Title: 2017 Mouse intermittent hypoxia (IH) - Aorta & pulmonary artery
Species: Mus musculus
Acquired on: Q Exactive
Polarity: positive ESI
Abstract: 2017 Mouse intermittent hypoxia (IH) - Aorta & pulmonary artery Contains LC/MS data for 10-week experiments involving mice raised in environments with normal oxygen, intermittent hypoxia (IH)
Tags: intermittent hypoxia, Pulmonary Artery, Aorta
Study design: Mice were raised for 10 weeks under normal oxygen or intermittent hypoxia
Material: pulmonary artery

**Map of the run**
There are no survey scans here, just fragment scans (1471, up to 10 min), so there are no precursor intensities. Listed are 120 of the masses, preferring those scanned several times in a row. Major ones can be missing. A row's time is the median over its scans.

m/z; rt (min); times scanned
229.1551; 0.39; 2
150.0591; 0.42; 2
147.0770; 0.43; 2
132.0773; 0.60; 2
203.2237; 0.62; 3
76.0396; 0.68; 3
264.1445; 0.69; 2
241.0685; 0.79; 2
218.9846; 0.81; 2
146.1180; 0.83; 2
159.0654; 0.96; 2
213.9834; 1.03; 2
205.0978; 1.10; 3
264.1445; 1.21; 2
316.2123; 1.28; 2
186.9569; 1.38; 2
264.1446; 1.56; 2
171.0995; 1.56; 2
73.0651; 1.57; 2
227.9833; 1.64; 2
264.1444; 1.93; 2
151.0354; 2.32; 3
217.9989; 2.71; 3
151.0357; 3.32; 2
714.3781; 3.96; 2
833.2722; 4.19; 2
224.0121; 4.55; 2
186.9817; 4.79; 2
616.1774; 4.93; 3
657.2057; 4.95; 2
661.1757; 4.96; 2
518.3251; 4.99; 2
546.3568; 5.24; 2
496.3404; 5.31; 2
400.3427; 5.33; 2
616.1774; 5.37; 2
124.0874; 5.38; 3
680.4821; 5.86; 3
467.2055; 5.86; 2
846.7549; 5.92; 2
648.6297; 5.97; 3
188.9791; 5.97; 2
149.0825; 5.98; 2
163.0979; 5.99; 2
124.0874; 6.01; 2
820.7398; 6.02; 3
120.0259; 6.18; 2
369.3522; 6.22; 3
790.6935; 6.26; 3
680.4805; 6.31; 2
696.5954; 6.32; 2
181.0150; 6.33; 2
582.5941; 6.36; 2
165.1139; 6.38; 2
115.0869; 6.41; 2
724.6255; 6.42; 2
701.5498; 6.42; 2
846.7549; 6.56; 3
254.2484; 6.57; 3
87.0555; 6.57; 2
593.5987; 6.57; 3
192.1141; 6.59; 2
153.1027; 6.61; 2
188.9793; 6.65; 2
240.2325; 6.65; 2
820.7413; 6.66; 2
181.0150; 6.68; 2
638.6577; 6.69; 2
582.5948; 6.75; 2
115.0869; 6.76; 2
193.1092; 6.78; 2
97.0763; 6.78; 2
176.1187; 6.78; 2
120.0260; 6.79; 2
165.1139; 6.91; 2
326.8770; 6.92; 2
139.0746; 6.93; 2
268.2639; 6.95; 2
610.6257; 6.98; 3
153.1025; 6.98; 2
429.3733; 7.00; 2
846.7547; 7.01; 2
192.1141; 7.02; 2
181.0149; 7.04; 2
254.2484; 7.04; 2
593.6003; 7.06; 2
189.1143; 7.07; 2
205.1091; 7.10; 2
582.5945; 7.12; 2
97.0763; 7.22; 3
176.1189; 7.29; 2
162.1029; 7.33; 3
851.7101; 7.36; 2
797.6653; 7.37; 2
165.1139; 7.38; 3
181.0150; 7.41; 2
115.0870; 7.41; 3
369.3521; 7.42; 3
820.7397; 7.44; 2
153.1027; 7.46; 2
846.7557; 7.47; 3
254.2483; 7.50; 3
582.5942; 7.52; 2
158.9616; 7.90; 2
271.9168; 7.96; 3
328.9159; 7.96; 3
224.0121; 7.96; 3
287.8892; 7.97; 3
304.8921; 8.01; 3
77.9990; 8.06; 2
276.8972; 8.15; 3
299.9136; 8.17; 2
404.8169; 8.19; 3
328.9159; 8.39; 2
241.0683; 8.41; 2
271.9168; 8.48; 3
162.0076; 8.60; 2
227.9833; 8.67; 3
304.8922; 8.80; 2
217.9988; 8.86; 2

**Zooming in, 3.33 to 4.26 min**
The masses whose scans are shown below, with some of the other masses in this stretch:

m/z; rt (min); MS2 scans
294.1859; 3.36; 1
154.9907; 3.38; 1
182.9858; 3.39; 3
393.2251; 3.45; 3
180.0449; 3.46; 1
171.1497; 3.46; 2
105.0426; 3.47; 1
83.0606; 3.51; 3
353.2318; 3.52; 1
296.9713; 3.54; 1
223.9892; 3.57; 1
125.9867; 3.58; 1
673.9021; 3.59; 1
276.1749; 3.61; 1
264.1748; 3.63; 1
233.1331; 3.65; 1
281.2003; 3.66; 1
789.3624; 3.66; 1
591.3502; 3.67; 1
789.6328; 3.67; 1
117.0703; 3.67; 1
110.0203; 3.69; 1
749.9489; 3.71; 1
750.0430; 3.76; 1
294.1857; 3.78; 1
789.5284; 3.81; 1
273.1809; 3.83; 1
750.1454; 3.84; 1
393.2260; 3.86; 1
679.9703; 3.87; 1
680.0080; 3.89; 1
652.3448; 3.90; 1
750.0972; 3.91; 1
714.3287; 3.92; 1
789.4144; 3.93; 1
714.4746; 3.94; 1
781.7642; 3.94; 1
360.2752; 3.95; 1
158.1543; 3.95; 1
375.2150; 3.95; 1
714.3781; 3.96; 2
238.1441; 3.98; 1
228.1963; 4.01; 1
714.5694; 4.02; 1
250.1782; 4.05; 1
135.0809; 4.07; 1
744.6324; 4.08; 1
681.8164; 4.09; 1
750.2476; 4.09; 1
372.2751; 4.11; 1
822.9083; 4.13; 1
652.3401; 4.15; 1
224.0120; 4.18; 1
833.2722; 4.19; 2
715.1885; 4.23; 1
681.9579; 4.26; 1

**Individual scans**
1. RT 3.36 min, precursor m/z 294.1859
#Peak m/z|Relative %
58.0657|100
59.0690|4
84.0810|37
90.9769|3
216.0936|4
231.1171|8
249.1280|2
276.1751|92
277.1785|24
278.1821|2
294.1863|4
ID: Tentatively E-10-Hydroxyamitriptyline, CN(C)CCC=C1c2ccccc2CC(O)c2ccccc21 (C20H23NO, [M+H]+). Likely class: Dibenzocycloheptenes.
Peaks: m/z 58.0657 C3H8N+ | m/z 84.0810 C5H10N+ | m/z 231.1171 C18H15+ | m/z 276.1751 C20H22N+ | m/z 294.1863 C20H24NO+ (precursor)
Candidates for C20H23NO [M+H]+, with the chance of each: E-10-Hydroxyamitriptyline, CN(C)CCC=C1c2ccccc2CC(O)c2ccccc21 (0.70) | CN(C)CCCC1(O)c2ccccc2C=Cc2ccccc21 (0.07) | not listed (0.23)

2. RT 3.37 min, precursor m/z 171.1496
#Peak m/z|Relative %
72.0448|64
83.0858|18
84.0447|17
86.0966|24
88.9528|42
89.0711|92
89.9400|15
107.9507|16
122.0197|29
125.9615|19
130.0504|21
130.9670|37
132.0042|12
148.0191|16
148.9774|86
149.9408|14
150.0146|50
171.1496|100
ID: Tentatively 3-Cyclohexyl-1,1-dimethylurea, CN(C)C(=O)NC1CCCCC1 (C9H18N2O, [M+H]+). Much of the strong signal is not assigned to this ion.

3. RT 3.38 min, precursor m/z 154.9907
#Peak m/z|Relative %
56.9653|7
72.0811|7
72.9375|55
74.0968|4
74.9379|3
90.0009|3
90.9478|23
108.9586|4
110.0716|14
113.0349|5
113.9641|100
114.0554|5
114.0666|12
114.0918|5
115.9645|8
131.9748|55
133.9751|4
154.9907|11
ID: Reads as inorganic or metal-containing ion.

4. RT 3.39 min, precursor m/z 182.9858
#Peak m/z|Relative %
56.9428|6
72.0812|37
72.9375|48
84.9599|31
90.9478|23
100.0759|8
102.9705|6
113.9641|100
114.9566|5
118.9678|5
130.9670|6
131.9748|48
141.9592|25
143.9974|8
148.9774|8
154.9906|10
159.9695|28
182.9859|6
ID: Likely iron adduct ion: FeC5H7N2O2+.

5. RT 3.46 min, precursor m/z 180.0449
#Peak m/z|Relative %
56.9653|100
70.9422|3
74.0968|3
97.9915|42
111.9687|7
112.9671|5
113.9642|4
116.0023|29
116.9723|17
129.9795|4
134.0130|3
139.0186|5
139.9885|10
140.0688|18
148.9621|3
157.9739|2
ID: Likely calcium adduct ion: CaC6H10N3O+.

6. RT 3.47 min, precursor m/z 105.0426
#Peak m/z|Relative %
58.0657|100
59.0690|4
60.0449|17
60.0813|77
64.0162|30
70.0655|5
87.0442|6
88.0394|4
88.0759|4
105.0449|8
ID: The ion is C4H6N2Na+. This ion alone may not settle the call.

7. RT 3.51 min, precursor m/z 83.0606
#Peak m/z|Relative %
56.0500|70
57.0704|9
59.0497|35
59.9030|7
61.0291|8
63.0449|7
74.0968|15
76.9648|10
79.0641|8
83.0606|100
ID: Tentatively Fomepizole, Cc1cn[nH]c1 (C4H6N2, [M+H]+).

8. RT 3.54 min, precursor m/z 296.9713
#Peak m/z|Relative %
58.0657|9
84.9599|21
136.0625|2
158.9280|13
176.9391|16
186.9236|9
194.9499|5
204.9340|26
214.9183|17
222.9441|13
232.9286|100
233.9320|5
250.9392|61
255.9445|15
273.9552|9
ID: Reads as inorganic or metal-containing ion.

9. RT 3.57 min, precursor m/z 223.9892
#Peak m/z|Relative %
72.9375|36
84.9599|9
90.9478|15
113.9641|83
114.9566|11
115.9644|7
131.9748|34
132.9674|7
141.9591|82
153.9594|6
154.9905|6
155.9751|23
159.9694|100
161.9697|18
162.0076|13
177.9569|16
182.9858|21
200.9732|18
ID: Reads as inorganic or metal-containing ion.

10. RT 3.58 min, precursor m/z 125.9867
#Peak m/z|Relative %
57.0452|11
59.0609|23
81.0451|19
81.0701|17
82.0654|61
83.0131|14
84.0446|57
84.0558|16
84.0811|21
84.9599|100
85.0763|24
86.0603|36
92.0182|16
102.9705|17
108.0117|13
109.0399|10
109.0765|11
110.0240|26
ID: Not annotated.

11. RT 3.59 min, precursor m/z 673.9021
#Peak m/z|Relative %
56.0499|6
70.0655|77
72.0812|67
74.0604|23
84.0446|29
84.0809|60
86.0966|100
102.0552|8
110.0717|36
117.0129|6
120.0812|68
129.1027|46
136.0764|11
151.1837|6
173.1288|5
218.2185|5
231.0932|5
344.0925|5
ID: Low-mass fragments fit 173.1288 C8H17N2O2+, 136.0764 C8H10NO+, 129.1027 C6H13N2O+, 120.0812 C8H10N+, 110.0717 C5H8N3+, 102.0552 C4H8NO2+, 86.0966 C5H12N+, 84.0809 C5H10N+, 84.0446 C4H6NO+, 74.0604 C3H8NO+, 72.0812 C4H10N+, 70.0655 C4H8N+, 56.0499 C3H6N+.

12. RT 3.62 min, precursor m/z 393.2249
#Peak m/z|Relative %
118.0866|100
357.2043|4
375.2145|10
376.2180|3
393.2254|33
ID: Ion formula probably C20H34NaO6+. This scan alone may not settle the call. Much of the strong signal is not assigned to this ion.

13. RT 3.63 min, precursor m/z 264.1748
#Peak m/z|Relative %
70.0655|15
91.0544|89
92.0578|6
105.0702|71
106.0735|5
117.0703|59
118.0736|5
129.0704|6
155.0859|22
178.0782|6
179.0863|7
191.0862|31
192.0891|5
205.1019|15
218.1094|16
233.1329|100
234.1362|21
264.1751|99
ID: [M+H]+ of C19H21N, probably Nortriptyline, CNCCC=C1c2ccccc2CCc2ccccc21. Likely class: Dibenzocycloheptenes.
Peaks: m/z 70.0655 C4H8N+ | m/z 91.0544 C7H7+ benzyl/tropylium | m/z 105.0702 C8H9+ | m/z 117.0703 C9H9+ | m/z 129.0704 C10H9+ | m/z 155.0859 C12H11+ | m/z 179.0863 C14H11+ | m/z 191.0862 C15H11+ | m/z 205.1019 C16H13+ from *C=C1c2ccccc2CCc2ccccc21 | m/z 218.1094 C17H14+• | m/z 233.1329 C18H17+ | m/z 264.1751 C19H22N+ (precursor)
Candidates for C19H21N [M+H]+, with the chance of each: Nortriptyline, CNCCC=C1c2ccccc2CCc2ccccc21 (0.74) | not listed (0.26)

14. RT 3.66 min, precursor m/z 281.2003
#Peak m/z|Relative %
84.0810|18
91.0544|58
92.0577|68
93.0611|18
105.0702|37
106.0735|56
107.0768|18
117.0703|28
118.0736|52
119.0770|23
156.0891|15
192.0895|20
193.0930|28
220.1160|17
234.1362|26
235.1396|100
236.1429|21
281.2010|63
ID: Elutes with scan 13, and the two masses fit one molecule, C19H21N, as [M+H]+ there and [M+NH4]+ here. From this scan alone: Low-mass fragments fit 117.0703 C9H9+, 105.0702 C8H9+, 91.0544 C7H7+, 84.0810 C5H10N+.

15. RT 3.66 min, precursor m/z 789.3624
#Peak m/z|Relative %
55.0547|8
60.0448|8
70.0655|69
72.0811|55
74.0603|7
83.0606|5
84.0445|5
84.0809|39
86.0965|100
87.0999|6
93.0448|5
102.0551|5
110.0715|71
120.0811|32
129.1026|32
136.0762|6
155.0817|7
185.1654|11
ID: Low-mass fragments fit 155.0817 C7H11N2O2+, 136.0762 C8H10NO+, 129.1026 C6H13N2O+, 120.0811 C8H10N+, 110.0715 C5H8N3+, 86.0965 C5H12N+, 84.0809 C5H10N+, 84.0445 C4H6NO+, 83.0606 C4H7N2+, 74.0603 C3H8NO+, 72.0811 C4H10N+, 70.0655 C4H8N+, 60.0448 C2H6NO+, 55.0547 C4H7+.

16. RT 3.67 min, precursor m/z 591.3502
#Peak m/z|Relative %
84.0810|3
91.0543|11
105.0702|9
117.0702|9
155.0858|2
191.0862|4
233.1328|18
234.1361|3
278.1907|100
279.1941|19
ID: Low-mass fragments fit 117.0702 C9H9+, 105.0702 C8H9+, 91.0543 C7H7+.

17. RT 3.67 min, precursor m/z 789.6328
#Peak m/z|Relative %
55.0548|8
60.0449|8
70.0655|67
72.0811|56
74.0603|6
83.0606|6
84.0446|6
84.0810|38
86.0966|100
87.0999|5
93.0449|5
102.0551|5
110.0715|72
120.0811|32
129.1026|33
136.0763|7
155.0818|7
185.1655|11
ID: Low-mass fragments fit 155.0818 C7H11N2O2+, 136.0763 C8H10NO+, 129.1026 C6H13N2O+, 120.0811 C8H10N+, 110.0715 C5H8N3+, 86.0966 C5H12N+, 84.0810 C5H10N+, 84.0446 C4H6NO+, 83.0606 C4H7N2+, 74.0603 C3H8NO+, 72.0811 C4H10N+, 70.0655 C4H8N+, 60.0449 C2H6NO+, 55.0548 C4H7+.

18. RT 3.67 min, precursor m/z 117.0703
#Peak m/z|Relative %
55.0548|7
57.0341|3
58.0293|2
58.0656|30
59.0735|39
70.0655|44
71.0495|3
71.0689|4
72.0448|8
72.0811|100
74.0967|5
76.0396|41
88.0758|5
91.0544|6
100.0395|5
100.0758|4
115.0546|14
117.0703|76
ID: Low-mass fragments fit 115.0546 C9H7+, 91.0544 C7H7+.

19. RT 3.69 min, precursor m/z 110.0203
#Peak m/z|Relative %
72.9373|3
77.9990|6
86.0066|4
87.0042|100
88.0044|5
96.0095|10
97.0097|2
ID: Reads as inorganic or metal-containing ion. This scan alone may not settle the call.

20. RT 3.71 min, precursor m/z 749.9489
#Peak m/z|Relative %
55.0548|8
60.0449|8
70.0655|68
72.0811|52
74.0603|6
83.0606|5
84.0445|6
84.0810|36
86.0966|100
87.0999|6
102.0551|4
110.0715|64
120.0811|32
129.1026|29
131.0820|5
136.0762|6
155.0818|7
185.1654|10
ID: Low-mass fragments fit 155.0818 C7H11N2O2+, 136.0762 C8H10NO+, 129.1026 C6H13N2O+, 120.0811 C8H10N+, 110.0715 C5H8N3+, 86.0966 C5H12N+, 84.0810 C5H10N+, 84.0445 C4H6NO+, 83.0606 C4H7N2+, 74.0603 C3H8NO+, 72.0811 C4H10N+, 70.0655 C4H8N+, 60.0449 C2H6NO+, 55.0548 C4H7+.

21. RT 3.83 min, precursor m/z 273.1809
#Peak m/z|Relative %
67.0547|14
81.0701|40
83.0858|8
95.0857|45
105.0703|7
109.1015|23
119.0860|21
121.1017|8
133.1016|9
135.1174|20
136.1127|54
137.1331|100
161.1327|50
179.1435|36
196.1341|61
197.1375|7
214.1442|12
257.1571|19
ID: Candidate ion formulas, none certain: C13H25N2O4+, score 0.53. The first would be C13H24N2O4 as [M+H]+. If C13H25N2O4+: fragment formulas: 214.1442 C11H20NO3+, 196.1341 C11H18NO2+, 179.1435 C12H19O+, 161.1327 C12H17+, 137.1331 C10H17+, 136.1127 C9H14N+, 135.1174 C10H15+, 133.1016 C10H13+, 121.1017 C9H13+, 119.0860 C9H11+, 109.1015 C8H13+, 105.0703 C8H9+, 95.0857 C7H11+, 83.0858 C6H11+, 81.0701 C6H9+, 67.0547 C5H7+.

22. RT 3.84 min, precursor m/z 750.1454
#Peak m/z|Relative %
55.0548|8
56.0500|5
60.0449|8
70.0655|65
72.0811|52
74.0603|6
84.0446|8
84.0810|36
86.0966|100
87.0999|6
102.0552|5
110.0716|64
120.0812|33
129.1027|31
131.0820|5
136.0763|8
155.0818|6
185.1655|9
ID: Low-mass fragments fit 155.0818 C7H11N2O2+, 136.0763 C8H10NO+, 129.1027 C6H13N2O+, 120.0812 C8H10N+, 110.0716 C5H8N3+, 102.0552 C4H8NO2+, 86.0966 C5H12N+, 84.0810 C5H10N+, 84.0446 C4H6NO+, 74.0603 C3H8NO+, 72.0811 C4H10N+, 70.0655 C4H8N+, 60.0449 C2H6NO+, 56.0500 C3H6N+, 55.0548 C4H7+.

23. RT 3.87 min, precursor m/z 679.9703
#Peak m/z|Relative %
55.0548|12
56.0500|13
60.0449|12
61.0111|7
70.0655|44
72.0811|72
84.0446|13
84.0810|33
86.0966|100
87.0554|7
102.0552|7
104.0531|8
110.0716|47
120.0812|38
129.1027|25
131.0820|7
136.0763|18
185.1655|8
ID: Low-mass fragments fit 136.0763 C8H10NO+, 131.0820 C5H11N2O2+, 129.1027 C6H13N2O+, 120.0812 C8H10N+, 110.0716 C5H8N3+, 102.0552 C4H8NO2+, 87.0554 C3H7N2O+, 86.0966 C5H12N+, 84.0810 C5H10N+, 84.0446 C4H6NO+, 72.0811 C4H10N+, 70.0655 C4H8N+, 60.0449 C2H6NO+, 56.0500 C3H6N+, 55.0548 C4H7+.

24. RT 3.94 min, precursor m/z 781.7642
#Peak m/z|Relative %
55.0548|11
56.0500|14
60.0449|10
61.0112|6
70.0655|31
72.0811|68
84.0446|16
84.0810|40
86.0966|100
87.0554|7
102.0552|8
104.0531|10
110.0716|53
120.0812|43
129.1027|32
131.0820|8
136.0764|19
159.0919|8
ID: Low-mass fragments fit 159.0919 C10H11N2+, 136.0764 C8H10NO+, 131.0820 C5H11N2O2+, 129.1027 C6H13N2O+, 120.0812 C8H10N+, 110.0716 C5H8N3+, 102.0552 C4H8NO2+, 87.0554 C3H7N2O+, 86.0966 C5H12N+, 84.0810 C5H10N+, 84.0446 C4H6NO+, 72.0811 C4H10N+, 70.0655 C4H8N+, 60.0449 C2H6NO+, 56.0500 C3H6N+, 55.0548 C4H7+.

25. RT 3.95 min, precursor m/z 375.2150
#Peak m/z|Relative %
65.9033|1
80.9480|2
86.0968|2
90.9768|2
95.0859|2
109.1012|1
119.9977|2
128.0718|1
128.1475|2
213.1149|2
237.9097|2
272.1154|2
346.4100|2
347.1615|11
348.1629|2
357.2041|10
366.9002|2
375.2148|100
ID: Losses from the precursor: H2O to 357.2041. Low-mass fragments fit 109.1012 C8H13+, 95.0859 C7H11+, 86.0968 C5H12N+.

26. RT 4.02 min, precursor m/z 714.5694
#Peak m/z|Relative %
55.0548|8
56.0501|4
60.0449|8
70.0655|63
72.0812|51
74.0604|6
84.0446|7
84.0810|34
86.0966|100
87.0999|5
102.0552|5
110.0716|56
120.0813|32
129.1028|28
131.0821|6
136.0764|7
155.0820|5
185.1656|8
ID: Low-mass fragments fit 155.0820 C7H11N2O2+, 136.0764 C8H10NO+, 131.0821 C5H11N2O2+, 129.1028 C6H13N2O+, 120.0813 C8H10N+, 110.0716 C5H8N3+, 102.0552 C4H8NO2+, 86.0966 C5H12N+, 84.0810 C5H10N+, 84.0446 C4H6NO+, 74.0604 C3H8NO+, 72.0812 C4H10N+, 70.0655 C4H8N+, 60.0449 C2H6NO+, 55.0548 C4H7+.

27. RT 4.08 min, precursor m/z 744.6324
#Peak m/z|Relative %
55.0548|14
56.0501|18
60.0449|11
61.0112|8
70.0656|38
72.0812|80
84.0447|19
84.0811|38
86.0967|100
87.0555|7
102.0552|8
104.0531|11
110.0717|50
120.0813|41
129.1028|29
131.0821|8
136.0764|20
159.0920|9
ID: Low-mass fragments fit 159.0920 C10H11N2+, 136.0764 C8H10NO+, 131.0821 C5H11N2O2+, 129.1028 C6H13N2O+, 120.0813 C8H10N+, 110.0717 C5H8N3+, 102.0552 C4H8NO2+, 87.0555 C3H7N2O+, 86.0967 C5H12N+, 84.0811 C5H10N+, 84.0447 C4H6NO+, 72.0812 C4H10N+, 70.0656 C4H8N+, 60.0449 C2H6NO+, 56.0501 C3H6N+, 55.0548 C4H7+.

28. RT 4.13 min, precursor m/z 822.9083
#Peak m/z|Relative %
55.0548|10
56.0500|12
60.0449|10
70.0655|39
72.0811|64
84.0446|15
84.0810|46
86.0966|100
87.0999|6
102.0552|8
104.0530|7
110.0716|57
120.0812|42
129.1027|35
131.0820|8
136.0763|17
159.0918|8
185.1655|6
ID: Low-mass fragments fit 159.0918 C10H11N2+, 136.0763 C8H10NO+, 131.0820 C5H11N2O2+, 129.1027 C6H13N2O+, 120.0812 C8H10N+, 110.0716 C5H8N3+, 102.0552 C4H8NO2+, 86.0966 C5H12N+, 84.0810 C5H10N+, 84.0446 C4H6NO+, 72.0811 C4H10N+, 70.0655 C4H8N+, 60.0449 C2H6NO+, 56.0500 C3H6N+, 55.0548 C4H7+.

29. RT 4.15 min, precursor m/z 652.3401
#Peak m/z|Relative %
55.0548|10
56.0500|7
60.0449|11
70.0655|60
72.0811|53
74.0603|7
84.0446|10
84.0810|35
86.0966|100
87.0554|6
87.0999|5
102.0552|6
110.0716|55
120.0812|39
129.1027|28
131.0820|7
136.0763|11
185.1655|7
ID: Low-mass fragments fit 136.0763 C8H10NO+, 131.0820 C5H11N2O2+, 129.1027 C6H13N2O+, 120.0812 C8H10N+, 110.0716 C5H8N3+, 102.0552 C4H8NO2+, 87.0554 C3H7N2O+, 86.0966 C5H12N+, 84.0810 C5H10N+, 84.0446 C4H6NO+, 74.0603 C3H8NO+, 72.0811 C4H10N+, 70.0655 C4H8N+, 60.0449 C2H6NO+, 56.0500 C3H6N+, 55.0548 C4H7+.

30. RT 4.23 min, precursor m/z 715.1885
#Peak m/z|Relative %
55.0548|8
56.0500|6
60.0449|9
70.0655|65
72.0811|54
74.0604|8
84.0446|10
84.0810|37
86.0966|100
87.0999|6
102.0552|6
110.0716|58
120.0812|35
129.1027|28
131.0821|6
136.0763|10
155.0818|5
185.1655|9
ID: Low-mass fragments fit 136.0763 C8H10NO+, 131.0821 C5H11N2O2+, 129.1027 C6H13N2O+, 120.0812 C8H10N+, 110.0716 C5H8N3+, 102.0552 C4H8NO2+, 86.0966 C5H12N+, 84.0810 C5H10N+, 84.0446 C4H6NO+, 74.0604 C3H8NO+, 72.0811 C4H10N+, 70.0655 C4H8N+, 60.0449 C2H6NO+, 56.0500 C3H6N+, 55.0548 C4H7+.

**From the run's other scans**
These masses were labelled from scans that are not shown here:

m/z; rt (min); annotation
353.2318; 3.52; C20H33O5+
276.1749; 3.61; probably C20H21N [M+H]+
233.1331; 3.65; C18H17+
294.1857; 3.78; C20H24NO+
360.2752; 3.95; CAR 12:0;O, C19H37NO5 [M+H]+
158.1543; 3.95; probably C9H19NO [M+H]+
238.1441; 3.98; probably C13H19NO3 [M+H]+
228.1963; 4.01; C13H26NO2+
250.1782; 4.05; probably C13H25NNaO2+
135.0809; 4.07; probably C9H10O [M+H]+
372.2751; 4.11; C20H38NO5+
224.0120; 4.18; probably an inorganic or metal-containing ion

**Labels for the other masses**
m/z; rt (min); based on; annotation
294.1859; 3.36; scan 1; tentatively E-10-Hydroxyamitriptyline, C20H23NO [M+H]+
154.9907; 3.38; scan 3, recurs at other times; probably an inorganic or metal-containing ion (perhaps background, or a peak's tail)
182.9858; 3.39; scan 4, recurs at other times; probably an iron adduct ion (perhaps background, or a peak's tail)
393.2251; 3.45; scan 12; tentatively C20H34NaO6+ (the spectrum may be mixed)
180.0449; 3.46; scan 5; probably a calcium adduct ion
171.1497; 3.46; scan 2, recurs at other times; tentatively 3-Cyclohexyl-1,1-dimethylurea, C9H18N2O [M+H]+ (the spectrum may be mixed) (perhaps background, or a peak's tail)
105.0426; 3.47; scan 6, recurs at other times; probably C4H6N2Na+ (perhaps background, or a peak's tail)
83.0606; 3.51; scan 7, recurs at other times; tentatively Fomepizole, C4H6N2 [M+H]+ (perhaps background, or a peak's tail)
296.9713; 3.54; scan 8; probably an inorganic or metal-containing ion
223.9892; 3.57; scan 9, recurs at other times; probably an inorganic or metal-containing ion (perhaps background, or a peak's tail)
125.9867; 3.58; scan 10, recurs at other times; not assigned (perhaps background, or a peak's tail)
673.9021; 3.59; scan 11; not assigned
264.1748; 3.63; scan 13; likely Nortriptyline, C19H21N [M+H]+
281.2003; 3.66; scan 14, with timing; probably [M+NH4]+ of the molecule that gives 264.1748 (likely Nortriptyline)
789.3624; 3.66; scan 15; not assigned
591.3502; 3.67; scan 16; not assigned
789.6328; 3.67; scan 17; not assigned
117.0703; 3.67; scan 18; not assigned
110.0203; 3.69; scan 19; probably an inorganic or metal-containing ion
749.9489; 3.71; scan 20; not assigned
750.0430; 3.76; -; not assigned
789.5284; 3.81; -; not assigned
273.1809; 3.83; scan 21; not assigned
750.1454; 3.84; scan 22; not assigned
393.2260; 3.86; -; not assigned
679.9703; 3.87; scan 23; not assigned
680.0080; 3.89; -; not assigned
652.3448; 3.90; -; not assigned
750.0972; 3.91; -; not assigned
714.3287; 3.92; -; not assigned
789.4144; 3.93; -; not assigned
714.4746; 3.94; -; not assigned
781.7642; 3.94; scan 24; not assigned
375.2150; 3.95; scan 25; not assigned
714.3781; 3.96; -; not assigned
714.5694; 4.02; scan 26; not assigned
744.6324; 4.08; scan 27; not assigned
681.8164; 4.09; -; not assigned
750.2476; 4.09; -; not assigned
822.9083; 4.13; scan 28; not assigned
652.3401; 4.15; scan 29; not assigned
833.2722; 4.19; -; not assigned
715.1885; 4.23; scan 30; not assigned
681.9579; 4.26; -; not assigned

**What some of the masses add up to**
- At 3.63 min, 2 masses probably come from one molecule, likely Nortriptyline (C19H21N): 264.1748 [M+H]+ and 281.2003 [M+NH4]+.